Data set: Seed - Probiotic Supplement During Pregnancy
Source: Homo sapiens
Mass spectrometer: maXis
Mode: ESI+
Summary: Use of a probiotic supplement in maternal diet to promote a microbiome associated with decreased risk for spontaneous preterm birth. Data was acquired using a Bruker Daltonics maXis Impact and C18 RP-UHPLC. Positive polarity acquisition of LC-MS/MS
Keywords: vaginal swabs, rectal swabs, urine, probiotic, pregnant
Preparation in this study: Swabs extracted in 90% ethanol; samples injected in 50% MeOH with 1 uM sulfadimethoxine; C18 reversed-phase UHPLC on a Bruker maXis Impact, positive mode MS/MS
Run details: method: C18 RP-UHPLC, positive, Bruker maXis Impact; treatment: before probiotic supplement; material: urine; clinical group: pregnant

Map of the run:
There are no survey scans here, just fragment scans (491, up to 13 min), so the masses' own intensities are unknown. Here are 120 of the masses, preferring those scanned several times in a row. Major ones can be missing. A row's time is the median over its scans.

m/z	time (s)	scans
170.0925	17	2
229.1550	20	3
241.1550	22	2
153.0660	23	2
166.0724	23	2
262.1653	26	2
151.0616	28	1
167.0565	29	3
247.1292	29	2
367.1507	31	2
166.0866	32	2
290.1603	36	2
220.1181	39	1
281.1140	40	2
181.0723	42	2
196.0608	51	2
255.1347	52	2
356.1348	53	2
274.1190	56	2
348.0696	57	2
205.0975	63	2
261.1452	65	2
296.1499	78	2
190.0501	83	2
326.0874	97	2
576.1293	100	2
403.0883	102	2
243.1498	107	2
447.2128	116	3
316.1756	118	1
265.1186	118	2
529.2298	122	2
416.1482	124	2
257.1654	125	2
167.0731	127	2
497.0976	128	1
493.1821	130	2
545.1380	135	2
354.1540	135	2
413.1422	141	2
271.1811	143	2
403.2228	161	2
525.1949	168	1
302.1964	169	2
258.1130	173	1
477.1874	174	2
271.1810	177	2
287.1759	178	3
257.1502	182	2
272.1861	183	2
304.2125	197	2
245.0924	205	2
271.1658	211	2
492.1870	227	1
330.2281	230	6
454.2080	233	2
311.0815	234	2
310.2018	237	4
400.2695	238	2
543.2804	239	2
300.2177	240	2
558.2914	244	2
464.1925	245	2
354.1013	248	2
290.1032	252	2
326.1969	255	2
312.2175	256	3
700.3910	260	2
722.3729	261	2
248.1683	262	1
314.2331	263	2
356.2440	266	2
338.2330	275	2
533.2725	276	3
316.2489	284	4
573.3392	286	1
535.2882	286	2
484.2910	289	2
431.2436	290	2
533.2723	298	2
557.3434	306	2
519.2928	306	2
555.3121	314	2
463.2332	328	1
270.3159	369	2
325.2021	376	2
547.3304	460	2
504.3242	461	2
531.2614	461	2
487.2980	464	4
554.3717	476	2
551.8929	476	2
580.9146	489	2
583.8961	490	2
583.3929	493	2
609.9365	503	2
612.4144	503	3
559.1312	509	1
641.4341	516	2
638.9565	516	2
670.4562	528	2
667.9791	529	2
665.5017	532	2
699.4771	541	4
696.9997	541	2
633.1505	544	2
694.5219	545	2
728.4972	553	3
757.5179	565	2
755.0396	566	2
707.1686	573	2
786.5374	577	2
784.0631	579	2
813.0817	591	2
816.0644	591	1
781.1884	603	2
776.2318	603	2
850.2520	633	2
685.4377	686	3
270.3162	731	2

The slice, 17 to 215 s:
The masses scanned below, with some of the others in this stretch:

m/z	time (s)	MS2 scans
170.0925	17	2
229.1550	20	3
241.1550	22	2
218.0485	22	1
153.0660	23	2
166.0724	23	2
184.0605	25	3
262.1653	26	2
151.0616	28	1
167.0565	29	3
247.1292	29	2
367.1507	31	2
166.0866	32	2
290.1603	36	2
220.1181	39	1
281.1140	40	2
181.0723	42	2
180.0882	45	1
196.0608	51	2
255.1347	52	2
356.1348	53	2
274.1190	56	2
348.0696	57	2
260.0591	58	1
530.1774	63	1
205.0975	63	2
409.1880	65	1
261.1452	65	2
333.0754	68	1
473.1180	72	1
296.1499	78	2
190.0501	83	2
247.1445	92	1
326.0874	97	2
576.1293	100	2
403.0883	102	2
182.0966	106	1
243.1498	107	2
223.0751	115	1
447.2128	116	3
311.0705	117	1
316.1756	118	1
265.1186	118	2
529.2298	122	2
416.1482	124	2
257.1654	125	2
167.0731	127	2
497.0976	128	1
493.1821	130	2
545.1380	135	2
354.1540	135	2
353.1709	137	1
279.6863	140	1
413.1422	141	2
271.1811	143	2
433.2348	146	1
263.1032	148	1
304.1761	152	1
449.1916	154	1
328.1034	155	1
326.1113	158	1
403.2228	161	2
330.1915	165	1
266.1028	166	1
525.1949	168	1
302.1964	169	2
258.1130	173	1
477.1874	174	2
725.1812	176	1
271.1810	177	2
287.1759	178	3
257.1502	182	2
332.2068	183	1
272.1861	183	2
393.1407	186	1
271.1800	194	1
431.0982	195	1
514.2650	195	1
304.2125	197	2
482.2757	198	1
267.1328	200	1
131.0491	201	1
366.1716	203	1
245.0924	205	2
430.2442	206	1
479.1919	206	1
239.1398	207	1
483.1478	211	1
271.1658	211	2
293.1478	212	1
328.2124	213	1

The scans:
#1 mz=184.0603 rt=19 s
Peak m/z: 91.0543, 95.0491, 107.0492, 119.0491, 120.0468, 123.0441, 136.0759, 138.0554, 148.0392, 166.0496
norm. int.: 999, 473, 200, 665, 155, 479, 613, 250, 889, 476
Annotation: Composition C8H10NO4+; not identified further.
Peak assignments: m/z 166.0496 C8H8NO3+ (H2O lost); m/z 148.0392 C8H6NO2+ (2 H2O lost); m/z 138.0554 C7H8NO2+ (CH2O2 lost); m/z 123.0441 C7H7O2+ (CH3NO2 lost); m/z 107.0492 C7H7O+ (CH3NO3 lost); m/z 95.0491 C6H7O+ (C2H3NO3 lost); m/z 91.0543 C7H7+ (CH3NO4 lost)

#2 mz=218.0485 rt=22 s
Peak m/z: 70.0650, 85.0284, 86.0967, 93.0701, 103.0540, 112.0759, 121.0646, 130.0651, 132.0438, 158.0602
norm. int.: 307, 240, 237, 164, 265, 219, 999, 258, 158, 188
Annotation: Ion formula probably C8H12NO4S+.
Candidates for C8H11NO4S [M+H]+, with the chance of each: 37% Tyramine O-sulfate, NCCc1ccc(OS(=O)(=O)O)cc1; 4% m-tyramine sulfate, NCCc1cccc(OS(=O)(=O)O)c1; 59% none of these
Peak assignments: m/z 132.0438 C8H6NO+; m/z 121.0646 C8H9O+ (H3NO3S lost); m/z 112.0759 C6H10NO+; m/z 103.0540 C8H7+; m/z 93.0701 C7H9+; m/z 86.0967 C5H12N+; m/z 85.0284 C4H5O2+; m/z 70.0650 C4H8N+

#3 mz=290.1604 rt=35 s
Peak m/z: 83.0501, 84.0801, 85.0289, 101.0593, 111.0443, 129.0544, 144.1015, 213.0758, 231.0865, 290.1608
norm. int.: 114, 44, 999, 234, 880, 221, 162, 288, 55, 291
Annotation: C13H23NO6, seen as [M+H]+: CAR 6:1;O2.
Peak assignments: m/z 290.1608 precursor; m/z 231.0865 C10H15O6+ (C3H9N lost); m/z 213.0758 C10H13O5+; m/z 144.1015 C7H14NO2+; m/z 129.0544 C6H9O3+; m/z 111.0443 C6H7O2+; m/z 101.0593 C5H9O2+; m/z 85.0289 C4H5O2+; m/z 83.0501 C5H7O+

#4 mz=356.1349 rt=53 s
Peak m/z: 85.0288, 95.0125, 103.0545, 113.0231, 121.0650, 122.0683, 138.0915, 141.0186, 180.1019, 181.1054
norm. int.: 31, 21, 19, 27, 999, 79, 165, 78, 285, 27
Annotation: Ion C16H22NO8+, likely [M+H]+ of C16H21NO8; structure open.
Candidates for C16H21NO8 [M+H]+, with the chance of each: 21% CC(=O)NCCc1ccc(OC2OC(C(=O)O)C(O)C(O)C2O)cc1 (in silico); 79% none of these
Peak assignments: m/z 180.1019 C10H14NO2+; m/z 141.0186 C6H5O4+; m/z 138.0915 C8H12NO+; m/z 121.0650 C8H9O+

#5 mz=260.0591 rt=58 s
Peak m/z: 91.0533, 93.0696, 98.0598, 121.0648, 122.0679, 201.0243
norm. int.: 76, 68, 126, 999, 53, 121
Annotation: Tentative formulas, best first: C10H14NO5S+, score 0.39. Low-mass fragments fit 121.0648 C8H9O+, 98.0598 C5H8NO+, 93.0696 C7H9+.

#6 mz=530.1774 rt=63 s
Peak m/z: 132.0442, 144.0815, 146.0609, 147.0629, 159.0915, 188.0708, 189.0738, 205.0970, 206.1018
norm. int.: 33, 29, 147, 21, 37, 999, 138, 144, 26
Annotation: Formula C24H22F3N7O4 ([M+H]+), rings plus double bonds: 16. No structure assigned.
Peak assignments: m/z 205.0970 C11H13N2O2+

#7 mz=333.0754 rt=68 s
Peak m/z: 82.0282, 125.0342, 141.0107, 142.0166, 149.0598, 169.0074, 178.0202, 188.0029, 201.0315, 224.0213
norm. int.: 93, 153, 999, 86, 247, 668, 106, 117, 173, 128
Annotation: Ion C12H17N2O7S+, likely [M+H]+ of C12H16N2O7S; structure open.

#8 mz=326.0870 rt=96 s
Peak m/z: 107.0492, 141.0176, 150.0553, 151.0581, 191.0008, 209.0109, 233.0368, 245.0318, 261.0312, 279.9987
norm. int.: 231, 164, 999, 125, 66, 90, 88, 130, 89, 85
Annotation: Composition C14H16NO8+; not identified further.
Peak assignments: m/z 245.0318 C12H7NO5+•; m/z 150.0553 C8H8NO2+; m/z 141.0176 C6H5O4+; m/z 107.0492 C7H7O+

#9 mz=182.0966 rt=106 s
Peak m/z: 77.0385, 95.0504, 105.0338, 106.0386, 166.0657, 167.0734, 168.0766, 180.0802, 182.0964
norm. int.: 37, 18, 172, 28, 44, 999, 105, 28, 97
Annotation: Ion C13H12N+, likely [M+H]+ of C13H11N; structure open.
Peak assignments: m/z 182.0964 precursor; m/z 167.0734 C12H9N+•; m/z 166.0657 C12H8N+ (CH4 lost)

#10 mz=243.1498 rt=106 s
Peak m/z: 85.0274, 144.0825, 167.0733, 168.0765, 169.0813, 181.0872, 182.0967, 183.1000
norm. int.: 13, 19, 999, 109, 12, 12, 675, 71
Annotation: Composition C15H19N2O+; not identified further.
Candidates for C15H18N2O [M+H]+, with the chance of each: 16% 2-(1-phenyl-1-pyridin-2-ylethoxy)ethanamine, CC(OCCN)(c1ccccc1)c1ccccn1; 3% C[N+](C)([O-])CC(c1ccccc1)c1ccccn1 (in silico); 81% none of these
Peak assignments: m/z 182.0967 C13H12N+ (C2H7NO lost); m/z 167.0733 C12H9N+•

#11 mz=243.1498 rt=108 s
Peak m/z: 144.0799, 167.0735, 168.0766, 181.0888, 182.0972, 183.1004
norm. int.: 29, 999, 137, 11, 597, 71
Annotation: Composition C15H19N2O+; not identified further.
Candidates for C15H18N2O [M+H]+, with the chance of each: 16% 2-(1-phenyl-1-pyridin-2-ylethoxy)ethanamine, CC(OCCN)(c1ccccc1)c1ccccn1; 3% C[N+](C)([O-])CC(c1ccccc1)c1ccccn1 (in silico); 81% none of these
Peak assignments: m/z 182.0972 C13H12N+ (C2H7NO lost); m/z 167.0735 C12H9N+•

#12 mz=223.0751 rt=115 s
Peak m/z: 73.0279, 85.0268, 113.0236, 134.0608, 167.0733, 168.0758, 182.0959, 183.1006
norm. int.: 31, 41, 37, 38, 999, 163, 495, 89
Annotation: Ion formula probably C7H15N2O4S+.
Peak assignments: m/z 167.0733 C6H15O3S+ (CN2O lost)

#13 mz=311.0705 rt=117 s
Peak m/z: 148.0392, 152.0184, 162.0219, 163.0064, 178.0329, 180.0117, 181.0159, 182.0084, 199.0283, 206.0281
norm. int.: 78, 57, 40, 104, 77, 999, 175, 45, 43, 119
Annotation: Ion C13H15N2O5S+, likely [M+H]+ of C13H14N2O5S; structure open. Likely class: Carboxylic acids and derivatives.
Peak assignments: m/z 206.0281 C10H8NO2S+; m/z 182.0084 C7H4NO5+; m/z 180.0117 C8H6NO2S+; m/z 178.0329 C9H8NOS+; m/z 163.0064 C5H7O4S+; m/z 162.0219 C5H8NO3S+; m/z 148.0392 C8H6NO2+

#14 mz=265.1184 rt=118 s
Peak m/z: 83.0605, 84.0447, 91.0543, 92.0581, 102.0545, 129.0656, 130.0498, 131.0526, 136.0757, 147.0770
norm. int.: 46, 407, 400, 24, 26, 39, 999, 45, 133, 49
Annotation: C13H16N2O4, seen as [M+H]+. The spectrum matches Phenylacetylglutamine, NC(=O)CCC(NC(=O)Cc1ccccc1)C(=O)O (MSI level 2).
Peak assignments: m/z 147.0770 C5H11N2O3+ (*NC(CCC(N)=O)C(=O)O); m/z 136.0757 C8H10NO+ (*NC(=O)Cc1ccccc1); m/z 130.0498 C5H8NO3+ (*C(CCC(N)=O)C(=O)O); m/z 129.0656 C5H9N2O2+; m/z 102.0545 C4H8NO2+; m/z 91.0543 C7H7+ benzyl/tropylium; m/z 84.0447 C4H6NO+; m/z 83.0605 C4H7N2+

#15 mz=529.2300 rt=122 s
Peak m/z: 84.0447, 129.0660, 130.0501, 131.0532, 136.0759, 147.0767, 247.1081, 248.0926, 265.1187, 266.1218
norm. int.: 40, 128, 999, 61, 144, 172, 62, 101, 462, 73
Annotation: Elutes with scan 14, and the two masses fit one molecule, C13H16N2O4, as [M+H]+ there and [2M+H]+ here. The ion is then C26H33N4O8+.
Peak assignments: m/z 265.1187 C13H17N2O4+; m/z 248.0926 C13H14NO4+; m/z 247.1081 C13H15N2O3+; m/z 147.0767 C5H11N2O3+; m/z 136.0759 C8H10NO+; m/z 130.0501 C5H8NO3+; m/z 129.0660 C5H9N2O2+

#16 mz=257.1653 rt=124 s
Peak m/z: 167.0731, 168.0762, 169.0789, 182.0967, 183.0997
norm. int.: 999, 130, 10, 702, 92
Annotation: Ion C16H21N2O+, likely [M+H]+ of C16H20N2O; structure open.
Candidates for C16H20N2O [M+H]+, with the chance of each: 24% N-methyl-2-(1-phenyl-1-pyridin-2-ylethoxy)ethanamine, CNCCOC(C)(c1ccccc1)c1ccccn1; 76% none of these
Peak assignments: m/z 182.0967 C13H12N+ (C3H9NO lost); m/z 167.0731 C12H9N+•

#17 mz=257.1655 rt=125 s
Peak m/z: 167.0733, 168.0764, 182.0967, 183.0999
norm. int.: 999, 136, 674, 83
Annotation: Ion C16H21N2O+, likely [M+H]+ of C16H20N2O; structure open.
Candidates for C16H20N2O [M+H]+, with the chance of each: 24% N-methyl-2-(1-phenyl-1-pyridin-2-ylethoxy)ethanamine, CNCCOC(C)(c1ccccc1)c1ccccn1; 76% none of these
Peak assignments: m/z 182.0967 C13H12N+ (C3H9NO lost); m/z 167.0733 C12H9N+•

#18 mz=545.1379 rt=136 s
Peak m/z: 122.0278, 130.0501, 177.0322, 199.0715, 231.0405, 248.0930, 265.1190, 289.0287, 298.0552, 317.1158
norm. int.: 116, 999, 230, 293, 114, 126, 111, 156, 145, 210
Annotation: Ion C21H29N4O9S2+, likely [M+H]+ of C21H28N4O9S2; structure open.
Candidates for C21H28N4O9S2 [M+H]+, with the chance of each: 20% NC(CSSCC(NC(=O)CCC(NC(=O)Cc1ccccc1)C(=O)O)C(=O)NCC(=O)O)C(=O)O (in silico); 80% none of these
Peak assignments: m/z 317.1158 C19H15N3O2+•; m/z 298.0552 C12H12NO8+; m/z 265.1190 C13H17N2O4+; m/z 248.0930 C13H14NO4+; m/z 199.0715 C8H11N2O4+; m/z 130.0501 C5H8NO3+; m/z 122.0278 C3H8NO2S+

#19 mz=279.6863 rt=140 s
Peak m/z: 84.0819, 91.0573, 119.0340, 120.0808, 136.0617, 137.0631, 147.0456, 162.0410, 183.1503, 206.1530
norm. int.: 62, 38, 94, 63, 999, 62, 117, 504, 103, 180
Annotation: Not annotated.

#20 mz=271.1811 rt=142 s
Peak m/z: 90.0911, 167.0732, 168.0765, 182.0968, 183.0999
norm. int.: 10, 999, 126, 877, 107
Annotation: [M+H]+ of C17H22N2O: Doxylamine, CN(C)CCOC(C)(c1ccccc1)c1ccccn1.
Candidates for C17H22N2O [M+H]+, with the chance of each: 91% Doxylamine, CN(C)CCOC(C)(c1ccccc1)c1ccccn1; 9% none of these
Peak assignments: m/z 182.0968 C13H12N+ (*C(C)(c1ccccc1)c1ccccn1); m/z 167.0732 C12H9N+•

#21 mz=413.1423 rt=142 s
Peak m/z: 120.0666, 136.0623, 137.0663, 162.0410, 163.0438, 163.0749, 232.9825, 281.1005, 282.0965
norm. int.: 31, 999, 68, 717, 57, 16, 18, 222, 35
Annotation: C15H20N6O8, seen as [M+H]+. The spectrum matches N6-Threonylcarbamoyladenosine, CC(O)C(NC(=O)Nc1ncnc2c1ncn2C1OC(CO)C(O)C1O)C(=O)O (MSI level 2). Belongs to Purine nucleosides.
Peak assignments: m/z 281.1005 C10H13N6O4+ (*n1cnc2c(NC(=O)NC(C(=O)O)C(C)O)ncnc21); m/z 162.0410 C6H4N5O+; m/z 136.0623 C5H6N5+ protonated adenine; m/z 120.0666 C4H10NO3+ (*NC(C(=O)O)C(C)O)

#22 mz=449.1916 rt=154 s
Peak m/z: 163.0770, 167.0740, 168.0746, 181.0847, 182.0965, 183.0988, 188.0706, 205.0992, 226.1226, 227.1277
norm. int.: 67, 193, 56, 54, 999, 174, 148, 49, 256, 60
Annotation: Unknown.

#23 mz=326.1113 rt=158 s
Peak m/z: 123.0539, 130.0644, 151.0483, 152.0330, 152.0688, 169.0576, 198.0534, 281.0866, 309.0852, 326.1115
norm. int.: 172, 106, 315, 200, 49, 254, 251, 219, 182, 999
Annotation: Ion C15H17N3NaO4+, likely [M+Na]+ of C15H17N3O4; structure open. Another ion of the same compound would help confirm this.
Peak assignments: m/z 326.1115 precursor; m/z 309.0852 C15H14N2NaO4+ (NH3 lost); m/z 198.0534 C10H9NNaO2+; m/z 152.0688 C6H11NNaO2+; m/z 152.0330 C5H7NNaO3+; m/z 151.0483 C5H8N2NaO2+; m/z 130.0644 C9H8N+; m/z 123.0539 C4H8N2NaO+

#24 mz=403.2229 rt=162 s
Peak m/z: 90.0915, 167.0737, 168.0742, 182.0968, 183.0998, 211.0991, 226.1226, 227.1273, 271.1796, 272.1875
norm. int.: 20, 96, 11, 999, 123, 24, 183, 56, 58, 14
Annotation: Tentative formulas, best first: C22H31N2O5+, score 0.39.

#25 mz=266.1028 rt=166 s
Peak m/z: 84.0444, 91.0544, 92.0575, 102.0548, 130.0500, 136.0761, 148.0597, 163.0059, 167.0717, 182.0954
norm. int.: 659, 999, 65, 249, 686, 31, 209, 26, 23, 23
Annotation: Neutral formula C13H15NO5 ([M+H]+); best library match N-Phenylacetylglutamic acid, SMILES C(CC(NC(=O)Cc1ccccc1)C(=O)O)C(=O)O. Belongs to Organic acids and derivatives / Carboxylic acids and derivatives.
Peak assignments: m/z 148.0597 C5H10NO4+ (*NC(CCC(=O)O)C(=O)O); m/z 130.0500 C5H8NO3+; m/z 102.0548 C4H8NO2+; m/z 91.0544 C7H7+ benzyl/tropylium; m/z 84.0444 C4H6NO+

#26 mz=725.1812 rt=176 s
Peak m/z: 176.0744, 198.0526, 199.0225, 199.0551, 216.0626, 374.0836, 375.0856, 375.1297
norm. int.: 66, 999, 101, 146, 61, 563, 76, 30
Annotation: Ion formula probably C32H34N2NaO16+.
Peak assignments: m/z 216.0626 C10H11NNaO3+; m/z 199.0225 C6H8NaO6+; m/z 198.0526 C10H9NNaO2+

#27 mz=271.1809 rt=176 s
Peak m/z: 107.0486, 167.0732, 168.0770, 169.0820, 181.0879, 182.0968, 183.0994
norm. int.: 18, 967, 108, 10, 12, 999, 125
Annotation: [M+H]+ of C17H22N2O: Doxylamine, CN(C)CCOC(C)(c1ccccc1)c1ccccn1. Likely class: Benzene and substituted derivatives.
Candidates for C17H22N2O [M+H]+, with the chance of each: 91% Doxylamine, CN(C)CCOC(C)(c1ccccc1)c1ccccn1; 9% none of these
Peak assignments: m/z 182.0968 C13H12N+ (*C(C)(c1ccccc1)c1ccccn1); m/z 167.0732 C12H9N+•

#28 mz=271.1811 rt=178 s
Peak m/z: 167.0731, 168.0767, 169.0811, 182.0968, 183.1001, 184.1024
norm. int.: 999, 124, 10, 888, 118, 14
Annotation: Neutral formula C17H22N2O ([M+H]+); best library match Doxylamine, SMILES CN(C)CCOC(C)(c1ccccc1)c1ccccn1.
Peak assignments: m/z 182.0968 C13H12N+ (*C(C)(c1ccccc1)c1ccccn1); m/z 167.0731 C12H9N+•

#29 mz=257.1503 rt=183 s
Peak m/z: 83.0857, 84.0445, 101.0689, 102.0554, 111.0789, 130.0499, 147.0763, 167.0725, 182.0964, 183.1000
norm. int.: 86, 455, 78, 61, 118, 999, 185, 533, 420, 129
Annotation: Composition C12H21N2O4+; not identified further.
Candidates for C12H20N2O4 [M+H]+, with the chance of each: 12% C=CCCCCC(=O)NC(CCC(N)=O)C(=O)O (in silico); 6% N(2)-[(2E)-3-methylhex-2-enoyl]-glutamine, CCCC(C)=CC(=O)NC(CCC(N)=O)C(=O)O; 82% none of these
Peak assignments: m/z 167.0725 C12H9N+•; m/z 147.0763 C5H11N2O3+; m/z 130.0499 C5H8NO3+; m/z 102.0554 C4H8NO2+; m/z 84.0445 C4H6NO+; m/z 83.0857 C6H11+

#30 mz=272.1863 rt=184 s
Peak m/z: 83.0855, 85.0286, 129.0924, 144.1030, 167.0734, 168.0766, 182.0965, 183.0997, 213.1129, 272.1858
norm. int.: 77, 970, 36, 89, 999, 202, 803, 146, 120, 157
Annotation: Level 3: CAR 7:1 | C14H25NO4 | [M+H]+.
Peak assignments: m/z 272.1858 precursor; m/z 213.1129 C11H17O4+ (C3H9N lost); m/z 144.1030 C7H14NO2+; m/z 85.0286 C4H5O2+; m/z 83.0855 C6H11+

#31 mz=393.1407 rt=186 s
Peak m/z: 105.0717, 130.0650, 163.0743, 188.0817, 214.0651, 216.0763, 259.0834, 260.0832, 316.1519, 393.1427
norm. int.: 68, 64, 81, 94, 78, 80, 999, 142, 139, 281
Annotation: Ion C17H21N4O7+, likely [M+H]+ of C17H20N4O7; structure open. Likely class: Pteridines and derivatives.
Candidates for C17H20N4O7 [M+H]+, with the chance of each: 17% Cc1cc2nc3c(=O)[nH]c(=O)nc-3n(CC(O)C(O)C(O)CO)c2cc1CO; 10% Riboflavol, Cc1cc2nc3c(=O)n(O)c(=O)nc-3n(CC(O)C(O)C(O)CO)c2cc1C; 6% Cc1cc2c(nc3c(=O)[nH]c(=O)nc-3n2CC(O)C(O)C(O)CO)c(O)c1C (in silico); 4% Cc1cc2nc3c(=O)[nH]c(=O)nc-3n(CC(O)C(O)C(O)CO)c2c(O)c1C (in silico); 63% none of these
Peak assignments: m/z 393.1427 precursor; m/z 259.0834 C12H11N4O3+; m/z 216.0763 C11H10N3O2+; m/z 188.0817 C10H10N3O+; m/z 130.0650 C9H8N+

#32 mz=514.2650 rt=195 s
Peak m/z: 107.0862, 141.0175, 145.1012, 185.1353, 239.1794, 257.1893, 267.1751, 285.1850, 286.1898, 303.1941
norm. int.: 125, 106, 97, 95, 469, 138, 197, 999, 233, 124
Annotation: Ion C25H40NO10+, likely [M+NH4]+ of C25H36O10; structure open.
Peak assignments: m/z 285.1850 C19H25O2+; m/z 267.1751 C19H23O+; m/z 239.1794 C18H23+; m/z 145.1012 C11H13+; m/z 141.0175 C6H5O4+; m/z 107.0862 C8H11+

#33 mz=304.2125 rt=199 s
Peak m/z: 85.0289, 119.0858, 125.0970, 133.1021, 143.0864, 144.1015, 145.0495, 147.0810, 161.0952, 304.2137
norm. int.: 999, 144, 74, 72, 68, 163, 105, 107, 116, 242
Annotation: [M+H]+ of CAR 8:0;O, C15H29NO5 (rule-based lipid annotation).
Peak assignments: m/z 304.2137 precursor; m/z 147.0810 C10H11O+; m/z 145.0495 C6H9O4+; m/z 144.1015 C7H14NO2+; m/z 143.0864 C11H11+; m/z 133.1021 C10H13+; m/z 125.0970 C8H13O+; m/z 119.0858 C9H11+; m/z 85.0289 C4H5O2+

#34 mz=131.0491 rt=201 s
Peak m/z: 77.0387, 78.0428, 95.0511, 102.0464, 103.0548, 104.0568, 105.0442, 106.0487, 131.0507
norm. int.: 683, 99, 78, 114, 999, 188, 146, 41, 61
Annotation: Composition C9H7O+; not identified further.
Peak assignments: m/z 131.0507 precursor; m/z 103.0548 C8H7+ (CO lost); m/z 102.0464 C8H6+•; m/z 77.0387 C6H5+ (C3H2O lost)

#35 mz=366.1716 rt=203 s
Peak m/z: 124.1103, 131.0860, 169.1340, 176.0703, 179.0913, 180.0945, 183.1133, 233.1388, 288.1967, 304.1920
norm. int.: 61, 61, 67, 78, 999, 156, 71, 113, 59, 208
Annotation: Low-mass fragments fit 169.1340 C9H17N2O+, 131.0860 C10H11+.

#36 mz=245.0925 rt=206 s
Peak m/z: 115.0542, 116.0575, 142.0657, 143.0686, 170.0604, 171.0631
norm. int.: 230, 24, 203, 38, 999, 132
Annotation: Ion C13H13N2O3+, likely [M+H]+ of C13H12N2O3; structure open. Likely class: Carboxylic acids and derivatives.
Peak assignments: m/z 170.0604 C11H8NO+ (C2H5NO2 lost); m/z 142.0657 C10H8N+; m/z 115.0542 C9H7+

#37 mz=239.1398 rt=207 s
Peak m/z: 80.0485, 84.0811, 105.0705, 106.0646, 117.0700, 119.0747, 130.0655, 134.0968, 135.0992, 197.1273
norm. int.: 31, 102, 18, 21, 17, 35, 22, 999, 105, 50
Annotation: Ion C12H19N2O3+, likely [M+H]+ of C12H18N2O3; structure open.
Candidates for C12H18N2O3 [M+H]+, with the chance of each: 21% CC(=O)NC(CCCCn1cccc1)C(=O)O (in silico); 79% none of these
Peak assignments: m/z 134.0968 C9H12N+; m/z 84.0811 C5H10N+

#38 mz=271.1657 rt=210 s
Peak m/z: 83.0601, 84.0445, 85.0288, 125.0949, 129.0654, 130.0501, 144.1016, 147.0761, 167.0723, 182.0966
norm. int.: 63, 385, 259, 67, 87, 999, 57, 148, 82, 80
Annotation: Ion C13H23N2O4+, likely [M+H]+ of C13H22N2O4; structure open. Likely class: Carboxylic acids and derivatives.
Peak assignments: m/z 182.0966 C13H12N+; m/z 147.0761 C5H11N2O3+; m/z 144.1016 C7H14NO2+; m/z 130.0501 C5H8NO3+; m/z 129.0654 C5H9N2O2+; m/z 85.0288 C4H5O2+; m/z 84.0445 C4H6NO+; m/z 83.0601 C4H7N2+

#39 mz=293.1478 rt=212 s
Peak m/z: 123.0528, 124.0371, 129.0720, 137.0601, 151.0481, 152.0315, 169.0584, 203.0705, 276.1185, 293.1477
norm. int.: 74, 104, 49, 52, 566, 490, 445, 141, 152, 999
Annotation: Comes out with scan 38, and the two masses fit one molecule, C13H22N2O4, as [M+H]+ there and [M+Na]+ here. Tentatively the lipid FA 8:1 amide of glutamine (C13H22N2O4, [M+Na]+).
Peak assignments: m/z 293.1477 precursor; m/z 169.0584 C5H10N2NaO3+; m/z 152.0315 C5H7NNaO3+; m/z 151.0481 C5H8N2NaO2+; m/z 137.0601 C8H9O2+; m/z 124.0371 C4H7NNaO2+; m/z 123.0528 C4H8N2NaO+

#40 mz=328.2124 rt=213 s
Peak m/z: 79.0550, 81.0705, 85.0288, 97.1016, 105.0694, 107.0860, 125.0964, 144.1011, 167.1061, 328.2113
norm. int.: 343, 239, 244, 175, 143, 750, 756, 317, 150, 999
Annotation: Composition C17H30NO5+; not identified further.
Peak assignments: m/z 328.2113 precursor; m/z 167.1061 C10H15O2+; m/z 125.0964 C8H13O+; m/z 107.0860 C8H11+; m/z 105.0694 C8H9+; m/z 97.1016 C7H13+; m/z 85.0288 C4H5O2+; m/z 81.0705 C6H9+; m/z 79.0550 C6H7+

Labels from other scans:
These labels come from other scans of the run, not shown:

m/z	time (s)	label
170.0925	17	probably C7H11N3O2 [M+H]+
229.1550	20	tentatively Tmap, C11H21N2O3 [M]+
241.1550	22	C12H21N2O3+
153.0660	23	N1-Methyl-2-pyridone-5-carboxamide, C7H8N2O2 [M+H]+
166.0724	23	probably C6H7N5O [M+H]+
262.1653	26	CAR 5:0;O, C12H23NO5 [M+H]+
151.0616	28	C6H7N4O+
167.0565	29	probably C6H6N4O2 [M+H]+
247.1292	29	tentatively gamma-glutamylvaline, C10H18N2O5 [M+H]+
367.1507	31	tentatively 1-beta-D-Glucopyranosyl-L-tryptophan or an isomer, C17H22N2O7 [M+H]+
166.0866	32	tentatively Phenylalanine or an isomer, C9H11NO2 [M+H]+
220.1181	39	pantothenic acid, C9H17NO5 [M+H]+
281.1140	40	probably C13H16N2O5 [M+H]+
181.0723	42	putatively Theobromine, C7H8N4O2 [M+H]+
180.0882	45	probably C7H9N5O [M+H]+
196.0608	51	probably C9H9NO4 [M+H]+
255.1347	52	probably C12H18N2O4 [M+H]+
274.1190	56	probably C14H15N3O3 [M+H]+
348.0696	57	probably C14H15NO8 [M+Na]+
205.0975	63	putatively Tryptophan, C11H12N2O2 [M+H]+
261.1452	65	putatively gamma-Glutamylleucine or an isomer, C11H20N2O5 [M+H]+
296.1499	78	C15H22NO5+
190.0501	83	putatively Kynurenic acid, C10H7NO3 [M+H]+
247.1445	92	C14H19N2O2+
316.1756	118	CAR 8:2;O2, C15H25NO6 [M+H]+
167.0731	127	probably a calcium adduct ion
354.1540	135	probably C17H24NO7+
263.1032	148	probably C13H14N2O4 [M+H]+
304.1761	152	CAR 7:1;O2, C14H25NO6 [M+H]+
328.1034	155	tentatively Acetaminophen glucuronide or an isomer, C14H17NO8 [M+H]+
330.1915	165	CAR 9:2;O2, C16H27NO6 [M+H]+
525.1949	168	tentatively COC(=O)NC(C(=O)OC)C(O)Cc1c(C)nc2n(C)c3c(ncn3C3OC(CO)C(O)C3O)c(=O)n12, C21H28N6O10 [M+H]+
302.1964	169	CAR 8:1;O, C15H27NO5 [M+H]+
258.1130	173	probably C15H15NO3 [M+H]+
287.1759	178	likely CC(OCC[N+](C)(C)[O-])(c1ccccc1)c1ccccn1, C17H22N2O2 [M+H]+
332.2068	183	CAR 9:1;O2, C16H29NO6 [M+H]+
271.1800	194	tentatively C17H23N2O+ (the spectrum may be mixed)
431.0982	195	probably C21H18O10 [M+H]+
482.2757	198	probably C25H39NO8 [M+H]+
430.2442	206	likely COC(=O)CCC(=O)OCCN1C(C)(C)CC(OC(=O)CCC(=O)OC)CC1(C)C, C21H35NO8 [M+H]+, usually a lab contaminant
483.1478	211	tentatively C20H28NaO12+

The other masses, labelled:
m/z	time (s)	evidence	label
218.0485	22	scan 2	tentatively C8H12NO4S+
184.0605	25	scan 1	C8H10NO4+
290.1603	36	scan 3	putatively CAR 6:1;O2, C13H23NO6 [M+H]+
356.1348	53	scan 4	probably C16H21NO8 [M+H]+
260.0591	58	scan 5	unassigned
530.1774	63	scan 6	probably C24H22F3N7O4 [M+H]+
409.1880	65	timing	probably [2M+H]+ of the molecule that gives 205.0975 (putatively Tryptophan)
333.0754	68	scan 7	probably C12H16N2O7S [M+H]+
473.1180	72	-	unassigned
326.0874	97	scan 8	C14H16NO8+
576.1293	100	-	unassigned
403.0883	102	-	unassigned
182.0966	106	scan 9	probably C13H11N [M+H]+
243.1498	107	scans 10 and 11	C15H19N2O+
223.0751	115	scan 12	tentatively C7H15N2O4S+
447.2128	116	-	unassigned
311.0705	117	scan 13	probably C13H14N2O5S [M+H]+
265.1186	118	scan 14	putatively Phenylacetylglutamine, C13H16N2O4 [M+H]+
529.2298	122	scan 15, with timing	probably [2M+H]+ of the molecule that gives 265.1186 (putatively Phenylacetylglutamine)
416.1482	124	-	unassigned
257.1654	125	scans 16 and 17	probably C16H20N2O [M+H]+
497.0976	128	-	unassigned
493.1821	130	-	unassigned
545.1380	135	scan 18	probably C21H28N4O9S2 [M+H]+
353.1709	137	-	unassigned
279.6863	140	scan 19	unassigned
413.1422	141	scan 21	putatively N6-Threonylcarbamoyladenosine, C15H20N6O8 [M+H]+
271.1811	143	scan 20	Doxylamine, C17H22N2O [M+H]+
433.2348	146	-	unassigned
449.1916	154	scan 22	unassigned
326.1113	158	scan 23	probably C15H17N3O4 [M+Na]+
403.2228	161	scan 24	unassigned
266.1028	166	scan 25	putatively N-Phenylacetylglutamic acid, C13H15NO5 [M+H]+
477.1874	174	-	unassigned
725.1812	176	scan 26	tentatively C32H34N2NaO16+
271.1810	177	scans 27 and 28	Doxylamine, C17H22N2O [M+H]+
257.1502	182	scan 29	C12H21N2O4+
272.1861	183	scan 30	CAR 7:1, C14H25NO4 [M+H]+
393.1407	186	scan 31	probably C17H20N4O7 [M+H]+
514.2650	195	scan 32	probably C25H36O10 [M+NH4]+
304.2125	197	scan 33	CAR 8:0;O, C15H29NO5 [M+H]+
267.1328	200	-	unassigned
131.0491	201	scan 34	C9H7O+
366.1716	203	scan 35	unassigned
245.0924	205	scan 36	probably C13H12N2O3 [M+H]+
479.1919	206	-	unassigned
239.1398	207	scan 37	probably C12H18N2O3 [M+H]+
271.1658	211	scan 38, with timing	probably [M+H]+ of the molecule that gives 293.1478 (tentatively FA 8:1 amide of glutamine)
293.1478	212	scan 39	tentatively FA 8:1 amide of glutamine, C13H22N2O4 [M+Na]+
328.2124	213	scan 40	C17H30NO5+

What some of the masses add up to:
- At 63 s, 2 masses probably come from one molecule, putatively Tryptophan (C11H12N2O2): 205.0975 [M+H]+ and 409.1880 [2M+H]+.
- At 118 s, 2 masses probably come from one molecule, putatively Phenylacetylglutamine (C13H16N2O4): 265.1186 [M+H]+ and 529.2298 [2M+H]+.
- At 212 s, 2 masses probably come from one molecule, tentatively FA 8:1 amide of glutamine (C13H22N2O4): 293.1478 [M+Na]+ and 271.1658 [M+H]+.